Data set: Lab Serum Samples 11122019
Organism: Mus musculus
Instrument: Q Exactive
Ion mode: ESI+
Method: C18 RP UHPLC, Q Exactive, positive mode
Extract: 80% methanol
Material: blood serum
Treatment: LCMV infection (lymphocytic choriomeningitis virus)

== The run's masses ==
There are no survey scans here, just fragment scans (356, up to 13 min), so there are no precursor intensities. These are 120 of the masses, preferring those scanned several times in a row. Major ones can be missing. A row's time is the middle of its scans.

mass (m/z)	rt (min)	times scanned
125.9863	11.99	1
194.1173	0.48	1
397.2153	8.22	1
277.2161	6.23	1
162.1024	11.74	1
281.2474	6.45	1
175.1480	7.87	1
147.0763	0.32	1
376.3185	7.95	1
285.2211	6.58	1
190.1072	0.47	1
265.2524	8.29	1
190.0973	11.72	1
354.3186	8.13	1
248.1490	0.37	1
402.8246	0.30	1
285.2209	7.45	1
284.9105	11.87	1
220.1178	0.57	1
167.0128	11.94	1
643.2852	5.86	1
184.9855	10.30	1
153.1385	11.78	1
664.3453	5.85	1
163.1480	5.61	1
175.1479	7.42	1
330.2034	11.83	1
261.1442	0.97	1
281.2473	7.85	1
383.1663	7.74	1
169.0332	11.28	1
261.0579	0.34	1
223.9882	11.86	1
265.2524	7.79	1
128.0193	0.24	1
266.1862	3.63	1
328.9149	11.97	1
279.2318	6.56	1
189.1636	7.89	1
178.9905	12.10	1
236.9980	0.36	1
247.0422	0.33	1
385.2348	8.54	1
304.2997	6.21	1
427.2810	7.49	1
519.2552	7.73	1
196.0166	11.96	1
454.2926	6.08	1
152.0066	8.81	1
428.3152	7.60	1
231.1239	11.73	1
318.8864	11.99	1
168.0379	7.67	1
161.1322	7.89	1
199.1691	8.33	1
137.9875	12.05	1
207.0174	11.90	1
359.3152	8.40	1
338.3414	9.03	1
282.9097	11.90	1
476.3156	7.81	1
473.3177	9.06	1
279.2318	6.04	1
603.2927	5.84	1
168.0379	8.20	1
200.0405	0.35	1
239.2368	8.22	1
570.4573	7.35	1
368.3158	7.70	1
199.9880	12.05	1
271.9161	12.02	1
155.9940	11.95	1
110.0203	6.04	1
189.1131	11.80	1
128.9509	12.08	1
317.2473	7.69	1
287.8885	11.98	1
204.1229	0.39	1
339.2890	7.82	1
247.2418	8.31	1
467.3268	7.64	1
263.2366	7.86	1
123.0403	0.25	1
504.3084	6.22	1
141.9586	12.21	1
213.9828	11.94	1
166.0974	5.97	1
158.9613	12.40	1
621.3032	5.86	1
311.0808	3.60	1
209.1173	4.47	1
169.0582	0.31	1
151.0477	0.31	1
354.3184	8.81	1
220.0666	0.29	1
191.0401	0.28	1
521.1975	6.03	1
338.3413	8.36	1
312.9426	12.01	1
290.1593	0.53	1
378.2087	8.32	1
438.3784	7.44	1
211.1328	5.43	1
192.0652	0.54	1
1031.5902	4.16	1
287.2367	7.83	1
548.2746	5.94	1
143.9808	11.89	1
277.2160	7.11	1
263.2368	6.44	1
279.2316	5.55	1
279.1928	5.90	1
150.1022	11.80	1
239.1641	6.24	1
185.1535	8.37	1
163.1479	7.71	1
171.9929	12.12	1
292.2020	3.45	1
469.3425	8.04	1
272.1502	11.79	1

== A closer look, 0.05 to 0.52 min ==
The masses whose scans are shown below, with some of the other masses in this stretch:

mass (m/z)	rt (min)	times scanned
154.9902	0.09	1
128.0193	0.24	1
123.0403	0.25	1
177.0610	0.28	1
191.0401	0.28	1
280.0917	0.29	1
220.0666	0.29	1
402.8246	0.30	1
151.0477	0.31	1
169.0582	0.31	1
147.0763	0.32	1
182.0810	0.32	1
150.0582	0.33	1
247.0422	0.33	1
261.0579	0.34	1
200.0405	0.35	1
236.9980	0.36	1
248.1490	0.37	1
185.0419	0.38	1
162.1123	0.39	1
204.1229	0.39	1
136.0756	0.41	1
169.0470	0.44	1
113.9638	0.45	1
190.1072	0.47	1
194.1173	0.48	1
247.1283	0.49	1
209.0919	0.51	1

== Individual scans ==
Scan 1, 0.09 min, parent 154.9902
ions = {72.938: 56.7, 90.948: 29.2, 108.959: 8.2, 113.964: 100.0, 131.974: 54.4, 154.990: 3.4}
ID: Reads as inorganic or metal-containing ion.

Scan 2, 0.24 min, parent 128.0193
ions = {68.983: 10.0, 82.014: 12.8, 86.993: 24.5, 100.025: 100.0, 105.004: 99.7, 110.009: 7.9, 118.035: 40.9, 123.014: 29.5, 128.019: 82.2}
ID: Reads as magnesium adduct ion (MgC3H6NO3+).

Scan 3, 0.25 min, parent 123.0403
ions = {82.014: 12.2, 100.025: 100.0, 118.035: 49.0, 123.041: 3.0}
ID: Reads as magnesium adduct ion (MgC4H7N2O+).

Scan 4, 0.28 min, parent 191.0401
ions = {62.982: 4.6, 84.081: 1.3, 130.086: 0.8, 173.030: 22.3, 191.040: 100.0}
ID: Neutral losses: H2O to 173.030.

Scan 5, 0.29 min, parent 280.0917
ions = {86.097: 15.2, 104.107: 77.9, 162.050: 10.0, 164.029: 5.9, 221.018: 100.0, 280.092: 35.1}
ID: Likely Glycero-3-phosphocholine, C[N+](C)(C)CCOP(=O)([O-])OCC(O)CO (C8H20NO6P, [M+Na]+).
Possible structures for C8H20NO6P [M+Na]+ (probability): Glycero-3-phosphocholine, C[N+](C)(C)CCOP(=O)([O-])OCC(O)CO 85% | beta-glycerylphosphocholine, C[N+](C)(C)CCOP(=O)([O-])OC(CO)CO 3% | something else 12%
Fragment ions: 280.092 C8H20NNaO6P+ (precursor) | 221.018 C5H11NaO6P+ (*CCOP(=O)([O-])OCC(O)CO) | 104.107 C5H14NO+ choline | 86.097 C5H12N+

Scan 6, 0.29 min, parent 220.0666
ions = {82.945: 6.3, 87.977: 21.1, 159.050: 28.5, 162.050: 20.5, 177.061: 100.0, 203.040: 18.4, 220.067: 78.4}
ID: Neutral losses: NH3 to 203.040, HNCO to 177.061.

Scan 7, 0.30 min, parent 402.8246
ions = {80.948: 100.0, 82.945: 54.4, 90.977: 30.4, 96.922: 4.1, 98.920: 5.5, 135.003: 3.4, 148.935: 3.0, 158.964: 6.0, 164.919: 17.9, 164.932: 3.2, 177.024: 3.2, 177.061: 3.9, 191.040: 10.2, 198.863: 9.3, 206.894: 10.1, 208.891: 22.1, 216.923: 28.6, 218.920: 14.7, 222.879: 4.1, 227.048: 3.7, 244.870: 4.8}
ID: Reads as inorganic or metal-containing ion.

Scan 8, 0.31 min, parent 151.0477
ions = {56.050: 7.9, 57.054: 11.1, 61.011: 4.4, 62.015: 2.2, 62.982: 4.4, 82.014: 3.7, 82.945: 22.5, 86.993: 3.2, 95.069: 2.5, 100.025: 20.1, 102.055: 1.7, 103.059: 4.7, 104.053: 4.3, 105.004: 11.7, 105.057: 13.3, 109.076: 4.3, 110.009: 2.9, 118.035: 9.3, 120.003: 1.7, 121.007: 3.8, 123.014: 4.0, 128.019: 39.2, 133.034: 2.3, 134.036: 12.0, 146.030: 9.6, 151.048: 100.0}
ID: The ion is C5H8N2NaO2+. This ion alone may not settle the call.

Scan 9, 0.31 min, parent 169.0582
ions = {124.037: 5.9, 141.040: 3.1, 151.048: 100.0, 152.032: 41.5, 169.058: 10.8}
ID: Glutamine, NC(=O)CCC(N)C(=O)O; C5H10N2O3, [M+Na]+. No standard was run. Class: Carboxylic acids and derivatives.
Possible structures for C5H10N2O3 [M+Na]+ (probability): Glutamine, NC(=O)CCC(N)C(=O)O 94% | something else 6%
Fragment ions: 169.058 C5H10N2NaO3+ (precursor) | 152.032 C5H7NNaO3+ | 151.048 C5H8N2NaO2+ | 124.037 C4H7NNaO2+

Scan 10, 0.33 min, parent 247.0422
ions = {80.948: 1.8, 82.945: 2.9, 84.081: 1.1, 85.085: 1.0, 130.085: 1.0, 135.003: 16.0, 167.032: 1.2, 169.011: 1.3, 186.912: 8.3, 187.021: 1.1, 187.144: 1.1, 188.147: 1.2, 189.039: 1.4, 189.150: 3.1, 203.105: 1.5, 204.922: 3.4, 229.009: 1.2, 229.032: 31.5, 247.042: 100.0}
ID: C7H12NaO8+; most likely C7H12O8 as [M+Na]+. No structure assigned.
Possible structures for C7H12O8 [M+Na]+ (probability): 2,3-dihydroxy-3-(3,4,5-trihydroxyoxolan-2-yl)propanoic acid, O=C(O)C(O)C(O)C1OC(O)C(O)C1O 8% | 2,3,4,5,6-pentahydroxy-7-oxoheptanoic acid, O=CC(O)C(O)C(O)C(O)C(O)C(=O)O 7% | 2,3,4,5-tetrahydroxyheptanedioic acid, O=C(O)CC(O)C(O)C(O)C(O)C(=O)O 7% | something else 78%
Fragment ions: 247.042 C7H12NaO8+ (precursor) | 229.032 C7H10NaO7+ | 189.039 C7H9O6+ | 169.011 C5H6NaO5+

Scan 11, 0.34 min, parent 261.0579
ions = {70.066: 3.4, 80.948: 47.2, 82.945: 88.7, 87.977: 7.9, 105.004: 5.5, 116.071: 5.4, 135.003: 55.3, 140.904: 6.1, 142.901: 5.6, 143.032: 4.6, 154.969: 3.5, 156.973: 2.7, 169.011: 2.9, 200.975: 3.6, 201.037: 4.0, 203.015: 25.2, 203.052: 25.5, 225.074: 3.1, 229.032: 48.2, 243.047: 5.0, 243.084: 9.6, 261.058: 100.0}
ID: C8H14NaO8+; most likely C8H14O8 as [M+Na]+. No structure assigned.

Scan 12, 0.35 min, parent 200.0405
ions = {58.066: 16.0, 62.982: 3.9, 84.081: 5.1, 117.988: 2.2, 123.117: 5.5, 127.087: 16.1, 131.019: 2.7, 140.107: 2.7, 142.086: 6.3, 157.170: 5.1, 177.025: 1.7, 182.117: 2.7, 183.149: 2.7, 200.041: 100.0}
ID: Unassigned.

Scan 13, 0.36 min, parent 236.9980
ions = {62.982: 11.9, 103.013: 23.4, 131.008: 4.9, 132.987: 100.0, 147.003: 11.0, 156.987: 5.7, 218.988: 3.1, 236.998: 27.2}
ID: Reads as inorganic or metal-containing ion. This scan alone may not settle the call.

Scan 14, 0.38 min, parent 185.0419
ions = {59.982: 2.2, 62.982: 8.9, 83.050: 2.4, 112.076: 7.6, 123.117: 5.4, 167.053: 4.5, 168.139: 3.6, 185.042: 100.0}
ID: Best ion formula, uncertain: C6H10NaO5+. This ion alone may not settle the call.

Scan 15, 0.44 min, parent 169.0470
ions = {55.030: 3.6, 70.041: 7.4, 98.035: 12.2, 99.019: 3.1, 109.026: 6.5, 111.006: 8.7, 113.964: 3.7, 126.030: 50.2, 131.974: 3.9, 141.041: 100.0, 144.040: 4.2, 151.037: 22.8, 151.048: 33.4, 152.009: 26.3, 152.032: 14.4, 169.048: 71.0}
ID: Neutral losses: H2O to 151.037. Small ions: 98.035 C3H4N3O+.

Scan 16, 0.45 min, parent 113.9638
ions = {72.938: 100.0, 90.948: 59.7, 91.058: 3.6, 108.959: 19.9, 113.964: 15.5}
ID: Reads as iron adduct ion (FeC2H4NO+).

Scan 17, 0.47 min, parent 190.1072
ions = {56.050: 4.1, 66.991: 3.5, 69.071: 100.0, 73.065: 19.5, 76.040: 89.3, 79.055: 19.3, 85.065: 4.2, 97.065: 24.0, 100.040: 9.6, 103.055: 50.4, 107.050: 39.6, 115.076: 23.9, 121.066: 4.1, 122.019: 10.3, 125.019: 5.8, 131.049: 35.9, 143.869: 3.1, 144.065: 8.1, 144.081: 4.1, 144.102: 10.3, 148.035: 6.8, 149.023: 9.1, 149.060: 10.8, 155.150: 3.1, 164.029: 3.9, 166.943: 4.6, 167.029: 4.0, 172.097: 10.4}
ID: The ion is C8H16NO4+.
Fragment ions: 172.097 C8H14NO3+ | 144.102 C7H14NO2+ | 144.065 C6H10NO3+ | 115.076 C6H11O2+ | 107.050 C7H7O+ | 100.040 C4H6NO2+ | 97.065 C6H9O+ | 85.065 C5H9O+ | 79.055 C6H7+ | 76.040 C2H6NO2+ | 73.065 C4H9O+ | 69.071 C5H9+ | 56.050 C3H6N+

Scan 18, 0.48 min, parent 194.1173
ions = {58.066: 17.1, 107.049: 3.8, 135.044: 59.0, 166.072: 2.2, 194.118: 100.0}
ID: [M]+ of C11H16NO2; a weak lead is (4-carboxyphenyl)methyl-trimethylazanium, C[N+](C)(C)Cc1ccc(C(=O)O)cc1 or something close to it.
Possible structures for C11H16NO2 [M]+ (probability): (4-carboxyphenyl)methyl-trimethylazanium, C[N+](C)(C)Cc1ccc(C(=O)O)cc1 45% | (3-carboxyphenyl)methyl-trimethylazanium, C[N+](C)(C)Cc1cccc(C(=O)O)c1 6% | something else 49%
Fragment ions: 194.118 C11H16NO2+ (precursor) | 135.044 C8H7O2+ | 107.049 C7H7O+ | 58.066 C3H8N+

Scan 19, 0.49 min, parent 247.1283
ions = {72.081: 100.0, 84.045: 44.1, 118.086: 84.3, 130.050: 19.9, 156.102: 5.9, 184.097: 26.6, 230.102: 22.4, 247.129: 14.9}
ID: Likely gamma-glutamylvaline, CC(C)C(NC(=O)CCC(N)C(=O)O)C(=O)O (C10H18N2O5, [M+H]+).
Possible structures for C10H18N2O5 [M+H]+ (probability): gamma-glutamylvaline, CC(C)C(NC(=O)CCC(N)C(=O)O)C(=O)O 71% | 2-amino-5-[[(1S)-1-carboxybutyl]amino]-5-oxopentanoic acid, CCCC(NC(=O)CCC(N)C(=O)O)C(=O)O 4% | something else 25%
Fragment ions: 247.129 C10H19N2O5+ (precursor) | 230.102 C10H16NO5+ | 184.097 C9H14NO3+ | 156.102 C8H14NO2+ | 130.050 C5H8NO3+ (*C(=O)CCC(N)C(=O)O) | 118.086 C5H12NO2+ (*NC(C(=O)O)C(C)C) | 84.045 C4H6NO+ | 72.081 C4H10N+ valine immonium

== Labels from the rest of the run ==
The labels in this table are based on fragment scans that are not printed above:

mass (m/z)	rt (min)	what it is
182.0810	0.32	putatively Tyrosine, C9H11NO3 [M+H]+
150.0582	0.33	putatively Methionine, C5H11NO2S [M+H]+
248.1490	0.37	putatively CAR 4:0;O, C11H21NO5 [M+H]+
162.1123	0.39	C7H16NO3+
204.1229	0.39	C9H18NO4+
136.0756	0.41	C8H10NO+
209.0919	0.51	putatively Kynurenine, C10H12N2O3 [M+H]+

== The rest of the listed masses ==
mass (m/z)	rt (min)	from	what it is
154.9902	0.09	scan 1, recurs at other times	probably an inorganic or metal-containing ion (perhaps background, or a peak's tail)
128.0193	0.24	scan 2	probably a magnesium adduct ion
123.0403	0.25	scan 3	probably a magnesium adduct ion
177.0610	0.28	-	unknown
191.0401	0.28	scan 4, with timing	probably [M+2Na-H]+ of the molecule that gives 169.0582 (Glutamine)
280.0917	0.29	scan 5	likely Glycero-3-phosphocholine, C8H20NO6P [M+Na]+
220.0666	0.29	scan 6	unknown
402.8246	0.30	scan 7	probably an inorganic or metal-containing ion
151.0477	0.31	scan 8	probably C5H8N2NaO2+
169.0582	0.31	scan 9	Glutamine, C5H10N2O3 [M+Na]+
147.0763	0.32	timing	probably [M+H]+ of the molecule that gives 169.0582 (Glutamine)
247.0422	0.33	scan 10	probably C7H12O8 [M+Na]+
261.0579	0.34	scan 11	probably C8H14O8 [M+Na]+
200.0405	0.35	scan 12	unknown
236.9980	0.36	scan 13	probably an inorganic or metal-containing ion
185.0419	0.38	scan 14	tentatively C6H10NaO5+
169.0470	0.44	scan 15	unknown
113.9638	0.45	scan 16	probably an iron adduct ion
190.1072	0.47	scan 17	C8H16NO4+
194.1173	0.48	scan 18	tentatively (4-carboxyphenyl)methyl-trimethylazanium or an isomer, C11H16NO2 [M]+, usually a lab contaminant
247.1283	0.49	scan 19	likely gamma-glutamylvaline, C10H18N2O5 [M+H]+

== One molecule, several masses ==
- At 0.31 min, 3 masses probably come from one molecule, Glutamine (C5H10N2O3): 169.0582 [M+Na]+, 147.0763 [M+H]+ and 191.0401 [M+2Na-H]+.